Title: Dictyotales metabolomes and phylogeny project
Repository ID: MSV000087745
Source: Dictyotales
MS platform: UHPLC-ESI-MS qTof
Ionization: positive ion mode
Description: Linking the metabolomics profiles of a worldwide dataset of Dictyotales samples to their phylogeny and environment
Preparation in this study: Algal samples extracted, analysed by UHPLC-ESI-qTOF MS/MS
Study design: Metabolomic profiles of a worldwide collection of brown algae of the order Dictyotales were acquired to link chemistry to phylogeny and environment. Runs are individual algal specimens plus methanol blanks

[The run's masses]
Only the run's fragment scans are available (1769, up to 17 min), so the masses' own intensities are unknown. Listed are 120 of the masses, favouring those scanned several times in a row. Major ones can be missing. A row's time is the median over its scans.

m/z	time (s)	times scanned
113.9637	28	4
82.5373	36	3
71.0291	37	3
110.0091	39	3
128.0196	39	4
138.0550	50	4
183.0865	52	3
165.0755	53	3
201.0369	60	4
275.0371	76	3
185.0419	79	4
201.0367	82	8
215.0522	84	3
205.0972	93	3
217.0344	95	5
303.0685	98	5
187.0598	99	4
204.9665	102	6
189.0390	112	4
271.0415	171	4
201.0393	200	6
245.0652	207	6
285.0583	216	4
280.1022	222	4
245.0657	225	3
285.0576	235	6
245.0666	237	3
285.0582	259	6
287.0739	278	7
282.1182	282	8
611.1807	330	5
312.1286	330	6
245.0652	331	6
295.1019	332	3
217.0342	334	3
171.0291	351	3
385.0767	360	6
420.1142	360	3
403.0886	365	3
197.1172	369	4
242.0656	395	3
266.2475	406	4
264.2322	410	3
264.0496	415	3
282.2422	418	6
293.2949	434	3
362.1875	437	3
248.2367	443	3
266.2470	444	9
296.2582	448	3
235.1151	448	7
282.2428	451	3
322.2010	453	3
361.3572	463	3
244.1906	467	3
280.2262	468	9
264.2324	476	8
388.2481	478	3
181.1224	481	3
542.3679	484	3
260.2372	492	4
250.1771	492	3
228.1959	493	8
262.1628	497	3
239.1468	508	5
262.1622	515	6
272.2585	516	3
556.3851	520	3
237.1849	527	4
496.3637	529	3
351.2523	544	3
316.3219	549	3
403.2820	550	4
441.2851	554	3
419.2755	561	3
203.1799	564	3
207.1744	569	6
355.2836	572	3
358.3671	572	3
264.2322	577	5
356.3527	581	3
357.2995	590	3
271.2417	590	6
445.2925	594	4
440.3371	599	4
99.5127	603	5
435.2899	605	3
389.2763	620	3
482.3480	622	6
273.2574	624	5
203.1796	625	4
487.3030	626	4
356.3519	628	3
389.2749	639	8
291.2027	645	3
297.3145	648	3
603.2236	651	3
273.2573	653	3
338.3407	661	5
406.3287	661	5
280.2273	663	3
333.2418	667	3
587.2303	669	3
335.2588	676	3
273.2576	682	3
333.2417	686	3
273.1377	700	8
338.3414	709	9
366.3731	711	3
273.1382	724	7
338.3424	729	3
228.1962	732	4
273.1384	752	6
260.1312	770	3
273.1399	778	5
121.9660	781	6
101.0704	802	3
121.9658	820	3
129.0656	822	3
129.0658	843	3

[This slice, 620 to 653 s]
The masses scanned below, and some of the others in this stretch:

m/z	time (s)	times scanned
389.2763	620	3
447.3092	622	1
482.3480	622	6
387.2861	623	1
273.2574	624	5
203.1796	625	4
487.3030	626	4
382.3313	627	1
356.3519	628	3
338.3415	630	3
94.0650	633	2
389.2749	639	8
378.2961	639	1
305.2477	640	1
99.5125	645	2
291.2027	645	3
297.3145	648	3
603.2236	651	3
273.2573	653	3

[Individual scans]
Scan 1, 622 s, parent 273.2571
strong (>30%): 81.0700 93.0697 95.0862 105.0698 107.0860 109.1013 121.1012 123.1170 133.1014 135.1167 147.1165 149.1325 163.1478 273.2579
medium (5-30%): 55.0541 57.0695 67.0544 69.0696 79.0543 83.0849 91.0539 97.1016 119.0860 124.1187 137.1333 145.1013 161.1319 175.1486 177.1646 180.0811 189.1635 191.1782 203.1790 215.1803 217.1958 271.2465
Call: Composition C20H33+; not identified further.
Peaks: 55.0541 = C4H7+; 57.0695 = C4H9+; 67.0544 = C5H7+; 69.0696 = C5H9+; 79.0543 = C6H7+ (loss of C14H26); 81.0700 = C6H9+ (loss of C14H24); 83.0849 = C6H11+ (loss of C14H22); 91.0539 = C7H7+ (loss of C13H26); 93.0697 = C7H9+ (loss of C13H24); 95.0862 = C7H11+ (loss of C13H22); 97.1016 = C7H13+ (loss of C13H20); 105.0698 = C8H9+ (loss of C12H24); 107.0860 = C8H11+ (loss of C12H22); 109.1013 = C8H13+ (loss of C12H20); 119.0860 = C9H11+ (loss of C11H22); 121.1012 = C9H13+ (loss of C11H20); 123.1170 = C9H15+ (loss of C11H18); 133.1014 = C10H13+ (loss of C10H20); 135.1167 = C10H15+ (loss of C10H18); 145.1013 = C11H13+ (loss of C9H20); 147.1165 = C11H15+ (loss of C9H18); 149.1325 = C11H17+ (loss of C9H16); 161.1319 = C12H17+ (loss of C8H16); 163.1478 = C12H19+ (loss of C8H14); 175.1486 = C13H19+ (loss of C7H14); 189.1635 = C14H21+ (loss of C6H12); 191.1782 = C14H23+ (loss of C6H10); 203.1790 = C15H23+ (loss of C5H10); 217.1958 = C16H25+ (loss of C4H8); 273.2579 = C20H33+ (precursor)

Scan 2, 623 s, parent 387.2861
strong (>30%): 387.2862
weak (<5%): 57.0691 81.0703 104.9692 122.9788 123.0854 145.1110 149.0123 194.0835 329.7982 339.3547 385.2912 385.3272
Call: Tentative composition C23H40NaO3+. Another ion of the same compound would help confirm this.

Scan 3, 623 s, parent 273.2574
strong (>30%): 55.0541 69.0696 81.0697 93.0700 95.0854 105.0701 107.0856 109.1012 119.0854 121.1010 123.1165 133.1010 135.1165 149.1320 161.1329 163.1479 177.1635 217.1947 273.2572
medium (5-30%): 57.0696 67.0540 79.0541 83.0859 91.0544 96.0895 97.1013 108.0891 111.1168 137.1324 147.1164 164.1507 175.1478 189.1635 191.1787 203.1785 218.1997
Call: Composition C20H33+; not identified further.
Peaks: 55.0541 = C4H7+; 57.0696 = C4H9+; 67.0540 = C5H7+; 69.0696 = C5H9+; 79.0541 = C6H7+ (loss of C14H26); 81.0697 = C6H9+ (loss of C14H24); 83.0859 = C6H11+ (loss of C14H22); 91.0544 = C7H7+ (loss of C13H26); 93.0700 = C7H9+ (loss of C13H24); 95.0854 = C7H11+ (loss of C13H22); 97.1013 = C7H13+ (loss of C13H20); 105.0701 = C8H9+ (loss of C12H24); 107.0856 = C8H11+ (loss of C12H22); 109.1012 = C8H13+ (loss of C12H20); 111.1168 = C8H15+ (loss of C12H18); 119.0854 = C9H11+ (loss of C11H22); 121.1010 = C9H13+ (loss of C11H20); 123.1165 = C9H15+ (loss of C11H18); 133.1010 = C10H13+ (loss of C10H20); 135.1165 = C10H15+ (loss of C10H18); 137.1324 = C10H17+ (loss of C10H16); 147.1164 = C11H15+ (loss of C9H18); 149.1320 = C11H17+ (loss of C9H16); 161.1329 = C12H17+ (loss of C8H16); 163.1479 = C12H19+ (loss of C8H14); 175.1478 = C13H19+ (loss of C7H14); 177.1635 = C13H21+ (loss of C7H12); 189.1635 = C14H21+ (loss of C6H12); 191.1787 = C14H23+ (loss of C6H10); 203.1785 = C15H23+ (loss of C5H10); 217.1947 = C16H25+ (loss of C4H8); 273.2572 = C20H33+ (precursor)

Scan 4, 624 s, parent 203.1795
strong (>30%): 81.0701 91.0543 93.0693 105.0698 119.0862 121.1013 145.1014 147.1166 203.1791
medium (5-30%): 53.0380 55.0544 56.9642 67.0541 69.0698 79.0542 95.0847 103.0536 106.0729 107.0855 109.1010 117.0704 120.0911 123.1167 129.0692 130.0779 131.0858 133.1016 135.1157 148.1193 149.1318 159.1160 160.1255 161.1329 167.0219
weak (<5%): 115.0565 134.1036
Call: Composition C15H23+; not identified further.
Peaks: 53.0380 = C4H5+ (loss of C11H18); 55.0544 = C4H7+ (loss of C11H16); 67.0541 = C5H7+ (loss of C10H16); 69.0698 = C5H9+ (loss of C10H14); 79.0542 = C6H7+ (loss of C9H16); 81.0701 = C6H9+ (loss of C9H14); 91.0543 = C7H7+ (loss of C8H16); 93.0693 = C7H9+ (loss of C8H14); 95.0847 = C7H11+ (loss of C8H12); 103.0536 = C8H7+ (loss of C7H16); 105.0698 = C8H9+ (loss of C7H14); 107.0855 = C8H11+ (loss of C7H12); 109.1010 = C8H13+ (loss of C7H10); 117.0704 = C9H9+ (loss of C6H14); 119.0862 = C9H11+ (loss of C6H12); 121.1013 = C9H13+ (loss of C6H10); 123.1167 = C9H15+ (loss of C6H8); 131.0858 = C10H11+ (loss of C5H12); 133.1016 = C10H13+ (loss of C5H10); 135.1157 = C10H15+ (loss of C5H8); 145.1014 = C11H13+ (loss of C4H10); 147.1166 = C11H15+ (loss of C4H8); 149.1318 = C11H17+ (loss of C4H6); 159.1160 = C12H15+ (loss of C3H8); 161.1329 = C12H17+ (loss of C3H6); 203.1791 = C15H23+ (precursor)

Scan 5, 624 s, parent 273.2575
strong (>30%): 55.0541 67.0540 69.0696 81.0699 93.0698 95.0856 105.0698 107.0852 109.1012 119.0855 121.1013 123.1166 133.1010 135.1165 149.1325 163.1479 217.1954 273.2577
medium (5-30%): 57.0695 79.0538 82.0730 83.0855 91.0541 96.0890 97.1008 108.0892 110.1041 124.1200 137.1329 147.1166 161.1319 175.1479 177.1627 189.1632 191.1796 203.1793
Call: Composition C20H33+; not identified further.
Peaks: 55.0541 = C4H7+; 57.0695 = C4H9+; 67.0540 = C5H7+; 69.0696 = C5H9+; 79.0538 = C6H7+ (loss of C14H26); 81.0699 = C6H9+ (loss of C14H24); 83.0855 = C6H11+ (loss of C14H22); 91.0541 = C7H7+ (loss of C13H26); 93.0698 = C7H9+ (loss of C13H24); 95.0856 = C7H11+ (loss of C13H22); 97.1008 = C7H13+ (loss of C13H20); 105.0698 = C8H9+ (loss of C12H24); 107.0852 = C8H11+ (loss of C12H22); 109.1012 = C8H13+ (loss of C12H20); 119.0855 = C9H11+ (loss of C11H22); 121.1013 = C9H13+ (loss of C11H20); 123.1166 = C9H15+ (loss of C11H18); 133.1010 = C10H13+ (loss of C10H20); 135.1165 = C10H15+ (loss of C10H18); 137.1329 = C10H17+ (loss of C10H16); 147.1166 = C11H15+ (loss of C9H18); 149.1325 = C11H17+ (loss of C9H16); 161.1319 = C12H17+ (loss of C8H16); 163.1479 = C12H19+ (loss of C8H14); 175.1479 = C13H19+ (loss of C7H14); 177.1627 = C13H21+ (loss of C7H12); 189.1632 = C14H21+ (loss of C6H12); 191.1796 = C14H23+ (loss of C6H10); 203.1793 = C15H23+ (loss of C5H10); 217.1954 = C16H25+ (loss of C4H8); 273.2577 = C20H33+ (precursor)

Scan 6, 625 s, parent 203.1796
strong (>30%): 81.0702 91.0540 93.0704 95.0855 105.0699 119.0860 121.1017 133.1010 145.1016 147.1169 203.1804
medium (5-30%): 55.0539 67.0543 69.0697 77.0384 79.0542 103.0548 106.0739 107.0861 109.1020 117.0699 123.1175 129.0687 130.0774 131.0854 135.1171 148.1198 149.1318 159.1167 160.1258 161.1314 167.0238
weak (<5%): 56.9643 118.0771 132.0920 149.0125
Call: Composition C15H23+; not identified further.
Peaks: 55.0539 = C4H7+ (loss of C11H16); 67.0543 = C5H7+ (loss of C10H16); 69.0697 = C5H9+ (loss of C10H14); 77.0384 = C6H5+ (loss of C9H18); 79.0542 = C6H7+ (loss of C9H16); 81.0702 = C6H9+ (loss of C9H14); 91.0540 = C7H7+ (loss of C8H16); 93.0704 = C7H9+ (loss of C8H14); 95.0855 = C7H11+ (loss of C8H12); 103.0548 = C8H7+ (loss of C7H16); 105.0699 = C8H9+ (loss of C7H14); 107.0861 = C8H11+ (loss of C7H12); 117.0699 = C9H9+ (loss of C6H14); 119.0860 = C9H11+ (loss of C6H12); 121.1017 = C9H13+ (loss of C6H10); 123.1175 = C9H15+ (loss of C6H8); 131.0854 = C10H11+ (loss of C5H12); 133.1010 = C10H13+ (loss of C5H10); 135.1171 = C10H15+ (loss of C5H8); 145.1016 = C11H13+ (loss of C4H10); 147.1169 = C11H15+ (loss of C4H8); 149.1318 = C11H17+ (loss of C4H6); 159.1167 = C12H15+ (loss of C3H8); 161.1314 = C12H17+ (loss of C3H6); 203.1804 = C15H23+ (precursor)

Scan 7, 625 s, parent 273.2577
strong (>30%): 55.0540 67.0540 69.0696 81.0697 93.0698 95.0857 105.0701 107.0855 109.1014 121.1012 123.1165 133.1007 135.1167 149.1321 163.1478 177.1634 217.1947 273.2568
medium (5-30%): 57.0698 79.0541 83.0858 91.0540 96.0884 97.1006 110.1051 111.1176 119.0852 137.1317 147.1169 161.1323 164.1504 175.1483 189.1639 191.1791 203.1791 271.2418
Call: Composition C20H33+; not identified further.
Peaks: 55.0540 = C4H7+; 57.0698 = C4H9+; 67.0540 = C5H7+; 69.0696 = C5H9+; 79.0541 = C6H7+ (loss of C14H26); 81.0697 = C6H9+ (loss of C14H24); 83.0858 = C6H11+ (loss of C14H22); 91.0540 = C7H7+ (loss of C13H26); 93.0698 = C7H9+ (loss of C13H24); 95.0857 = C7H11+ (loss of C13H22); 97.1006 = C7H13+ (loss of C13H20); 105.0701 = C8H9+ (loss of C12H24); 107.0855 = C8H11+ (loss of C12H22); 109.1014 = C8H13+ (loss of C12H20); 111.1176 = C8H15+ (loss of C12H18); 119.0852 = C9H11+ (loss of C11H22); 121.1012 = C9H13+ (loss of C11H20); 123.1165 = C9H15+ (loss of C11H18); 133.1007 = C10H13+ (loss of C10H20); 135.1167 = C10H15+ (loss of C10H18); 137.1317 = C10H17+ (loss of C10H16); 147.1169 = C11H15+ (loss of C9H18); 149.1321 = C11H17+ (loss of C9H16); 161.1323 = C12H17+ (loss of C8H16); 163.1478 = C12H19+ (loss of C8H14); 175.1483 = C13H19+ (loss of C7H14); 177.1634 = C13H21+ (loss of C7H12); 189.1639 = C14H21+ (loss of C6H12); 191.1791 = C14H23+ (loss of C6H10); 203.1791 = C15H23+ (loss of C5H10); 217.1947 = C16H25+ (loss of C4H8); 273.2568 = C20H33+ (precursor)

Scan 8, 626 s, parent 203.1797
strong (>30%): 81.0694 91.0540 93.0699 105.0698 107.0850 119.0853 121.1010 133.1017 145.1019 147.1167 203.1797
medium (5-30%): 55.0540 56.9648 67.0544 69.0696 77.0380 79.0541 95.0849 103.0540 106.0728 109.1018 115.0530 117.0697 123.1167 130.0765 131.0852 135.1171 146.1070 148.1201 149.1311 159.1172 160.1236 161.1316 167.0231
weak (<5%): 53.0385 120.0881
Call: Composition C15H23+; not identified further.
Peaks: 53.0385 = C4H5+ (loss of C11H18); 55.0540 = C4H7+ (loss of C11H16); 67.0544 = C5H7+ (loss of C10H16); 69.0696 = C5H9+ (loss of C10H14); 77.0380 = C6H5+ (loss of C9H18); 79.0541 = C6H7+ (loss of C9H16); 81.0694 = C6H9+ (loss of C9H14); 91.0540 = C7H7+ (loss of C8H16); 93.0699 = C7H9+ (loss of C8H14); 95.0849 = C7H11+ (loss of C8H12); 103.0540 = C8H7+ (loss of C7H16); 105.0698 = C8H9+ (loss of C7H14); 107.0850 = C8H11+ (loss of C7H12); 109.1018 = C8H13+ (loss of C7H10); 117.0697 = C9H9+ (loss of C6H14); 119.0853 = C9H11+ (loss of C6H12); 121.1010 = C9H13+ (loss of C6H10); 123.1167 = C9H15+ (loss of C6H8); 131.0852 = C10H11+ (loss of C5H12); 133.1017 = C10H13+ (loss of C5H10); 135.1171 = C10H15+ (loss of C5H8); 147.1167 = C11H15+ (loss of C4H8); 159.1172 = C12H15+ (loss of C3H8); 160.1236 = C12H16+•; 161.1316 = C12H17+ (loss of C3H6); 203.1797 = C15H23+ (precursor)

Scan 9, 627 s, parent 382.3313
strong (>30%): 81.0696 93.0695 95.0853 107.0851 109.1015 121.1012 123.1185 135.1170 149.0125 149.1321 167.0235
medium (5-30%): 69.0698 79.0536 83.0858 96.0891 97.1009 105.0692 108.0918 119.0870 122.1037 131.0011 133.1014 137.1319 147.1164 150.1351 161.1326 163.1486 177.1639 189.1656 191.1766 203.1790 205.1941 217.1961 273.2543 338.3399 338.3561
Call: Tentative composition C23H44NO3+.
Peaks: 69.0698 = C5H9+; 79.0536 = C6H7+; 81.0696 = C6H9+; 83.0858 = C6H11+; 93.0695 = C7H9+; 95.0853 = C7H11+; 97.1009 = C7H13+; 105.0692 = C8H9+; 107.0851 = C8H11+; 109.1015 = C8H13+; 121.1012 = C9H13+; 133.1014 = C10H13+; 135.1170 = C10H15+; 137.1319 = C10H17+; 147.1164 = C11H15+; 149.1321 = C11H17+; 161.1326 = C12H17+; 163.1486 = C12H19+; 177.1639 = C13H21+; 203.1790 = C15H23+; 205.1941 = C15H25+ (loss of C8H19NO3); 338.3399 = C22H44NO+ (loss of CO2)

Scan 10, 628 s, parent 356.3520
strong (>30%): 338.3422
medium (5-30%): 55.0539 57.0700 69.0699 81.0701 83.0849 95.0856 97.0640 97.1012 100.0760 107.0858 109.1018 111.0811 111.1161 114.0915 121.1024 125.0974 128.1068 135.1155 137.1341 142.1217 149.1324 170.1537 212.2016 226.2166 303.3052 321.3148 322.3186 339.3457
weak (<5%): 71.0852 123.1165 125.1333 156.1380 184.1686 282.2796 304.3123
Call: Composition C22H46NO2+; not identified further. Likely class: Fatty Acyls.
Peaks: 55.0539 = C4H7+; 57.0700 = C4H9+; 69.0699 = C5H9+; 71.0852 = C5H11+; 81.0701 = C6H9+; 83.0849 = C6H11+; 95.0856 = C7H11+; 97.0640 = C6H9O+; 97.1012 = C7H13+; 100.0760 = C5H10NO+; 107.0858 = C8H11+; 109.1018 = C8H13+; 111.0811 = C7H11O+; 111.1161 = C8H15+; 114.0915 = C6H12NO+; 123.1165 = C9H15+; 128.1068 = C7H14NO+; 142.1217 = C8H16NO+; 149.1324 = C11H17+; 156.1380 = C9H18NO+; 170.1537 = C10H20NO+ (loss of C12H26O); 184.1686 = C11H22NO+ (loss of C11H24O); 212.2016 = C13H26NO+ (loss of C9H20O); 226.2166 = C14H28NO+ (loss of C8H18O); 282.2796 = C18H36NO+ (loss of C4H10O); 303.3052 = C22H39+ (loss of 2 H2O + NH3); 321.3148 = C22H41O+ (loss of H2O + NH3); 338.3422 = C22H44NO+ (loss of H2O)

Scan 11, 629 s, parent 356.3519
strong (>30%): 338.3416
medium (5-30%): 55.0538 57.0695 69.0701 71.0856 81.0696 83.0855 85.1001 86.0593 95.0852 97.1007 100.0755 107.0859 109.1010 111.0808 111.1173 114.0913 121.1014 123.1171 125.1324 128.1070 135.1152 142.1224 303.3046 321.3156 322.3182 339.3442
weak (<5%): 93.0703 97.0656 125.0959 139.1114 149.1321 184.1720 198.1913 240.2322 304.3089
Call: Ion C22H46NO2+, likely [M+H]+ of C22H45NO2; structure open. Likely class: Fatty Acyls.
Peaks: 55.0538 = C4H7+; 57.0695 = C4H9+; 69.0701 = C5H9+; 71.0856 = C5H11+; 81.0696 = C6H9+; 83.0855 = C6H11+; 85.1001 = C6H13+; 86.0593 = C4H8NO+; 93.0703 = C7H9+; 95.0852 = C7H11+; 97.0656 = C6H9O+; 97.1007 = C7H13+; 100.0755 = C5H10NO+; 107.0859 = C8H11+; 109.1010 = C8H13+; 111.0808 = C7H11O+; 111.1173 = C8H15+; 114.0913 = C6H12NO+; 121.1014 = C9H13+; 123.1171 = C9H15+; 125.0959 = C8H13O+; 125.1324 = C9H17+; 128.1070 = C7H14NO+; 139.1114 = C9H15O+; 142.1224 = C8H16NO+; 149.1321 = C11H17+; 240.2322 = C15H30NO+ (loss of C7H16O); 303.3046 = C22H39+ (loss of 2 H2O + NH3); 321.3156 = C22H41O+ (loss of H2O + NH3); 338.3416 = C22H44NO+ (loss of H2O)

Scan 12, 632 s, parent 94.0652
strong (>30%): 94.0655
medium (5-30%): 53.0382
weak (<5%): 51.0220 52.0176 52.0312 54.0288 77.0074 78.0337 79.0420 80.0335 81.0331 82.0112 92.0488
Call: Composition C6H8N+; not identified further. Likely class: Pyridines and derivatives.
Peaks: 51.0220 = C4H3+ (loss of C2H5N); 52.0176 = C3H2N+ (loss of C3H6); 53.0382 = C4H5+ (loss of C2H3N); 78.0337 = C5H4N+ (loss of CH4); 79.0420 = C5H5N+•; 94.0655 = C6H8N+ (precursor)

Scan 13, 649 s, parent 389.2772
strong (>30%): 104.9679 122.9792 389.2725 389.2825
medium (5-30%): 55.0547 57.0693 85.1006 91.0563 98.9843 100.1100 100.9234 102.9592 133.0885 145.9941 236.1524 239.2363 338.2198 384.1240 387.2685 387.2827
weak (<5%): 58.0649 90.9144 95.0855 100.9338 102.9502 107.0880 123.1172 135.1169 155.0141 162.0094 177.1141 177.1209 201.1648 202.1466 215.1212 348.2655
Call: Small ions: 135.1169 C10H15+, 123.1172 C9H15+, 95.0855 C7H11+, 85.1006 C6H13+, 58.0649 C3H8N+, 57.0693 C4H9+, 55.0547 C4H7+.

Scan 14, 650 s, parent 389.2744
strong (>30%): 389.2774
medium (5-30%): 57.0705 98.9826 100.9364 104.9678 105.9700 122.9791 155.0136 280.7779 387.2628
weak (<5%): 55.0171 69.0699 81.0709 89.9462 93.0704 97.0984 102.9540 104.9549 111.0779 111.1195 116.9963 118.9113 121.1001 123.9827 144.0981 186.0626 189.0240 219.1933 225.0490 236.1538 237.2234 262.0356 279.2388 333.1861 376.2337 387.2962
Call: Small ions: 121.1001 C9H13+, 93.0704 C7H9+, 69.0699 C5H9+, 57.0705 C4H9+, 55.0171 C3H3O+.

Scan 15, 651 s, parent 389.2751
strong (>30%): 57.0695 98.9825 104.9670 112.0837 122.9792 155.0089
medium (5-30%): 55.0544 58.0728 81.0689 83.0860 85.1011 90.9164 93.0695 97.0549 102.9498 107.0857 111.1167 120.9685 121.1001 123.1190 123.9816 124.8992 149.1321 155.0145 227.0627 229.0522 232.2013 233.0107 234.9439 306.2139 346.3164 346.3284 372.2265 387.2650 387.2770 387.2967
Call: Small ions: 149.1321 C11H17+, 121.1001 C9H13+, 111.1167 C8H15+, 107.0857 C8H11+, 93.0695 C7H9+, 85.1011 C6H13+, 83.0860 C6H11+, 81.0689 C6H9+, 57.0695 C4H9+, 55.0544 C4H7+.

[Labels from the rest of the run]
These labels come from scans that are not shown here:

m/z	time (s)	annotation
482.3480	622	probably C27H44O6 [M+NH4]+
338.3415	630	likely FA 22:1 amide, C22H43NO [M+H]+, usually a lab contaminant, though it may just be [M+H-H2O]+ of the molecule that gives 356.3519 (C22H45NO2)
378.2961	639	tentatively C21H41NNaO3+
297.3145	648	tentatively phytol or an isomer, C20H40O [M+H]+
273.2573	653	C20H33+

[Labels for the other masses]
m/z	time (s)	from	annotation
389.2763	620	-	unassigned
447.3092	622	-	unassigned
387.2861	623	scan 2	tentatively C23H40NaO3+
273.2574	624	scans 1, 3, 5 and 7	C20H33+
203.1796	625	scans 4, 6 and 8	C15H23+
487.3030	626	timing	probably [M+Na]+ of the molecule that gives 482.3480 (C27H44O6)
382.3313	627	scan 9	tentatively C23H44NO3+
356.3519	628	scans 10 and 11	probably C22H45NO2 [M+H]+
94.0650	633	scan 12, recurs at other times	C6H8N+ (perhaps background, or a peak's tail)
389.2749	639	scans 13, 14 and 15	unassigned
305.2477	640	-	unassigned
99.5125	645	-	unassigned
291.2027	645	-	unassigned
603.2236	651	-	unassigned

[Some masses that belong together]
- At 622 s, 2 masses probably come from one molecule, C27H44O6: 482.3480 [M+NH4]+ and 487.3030 [M+Na]+.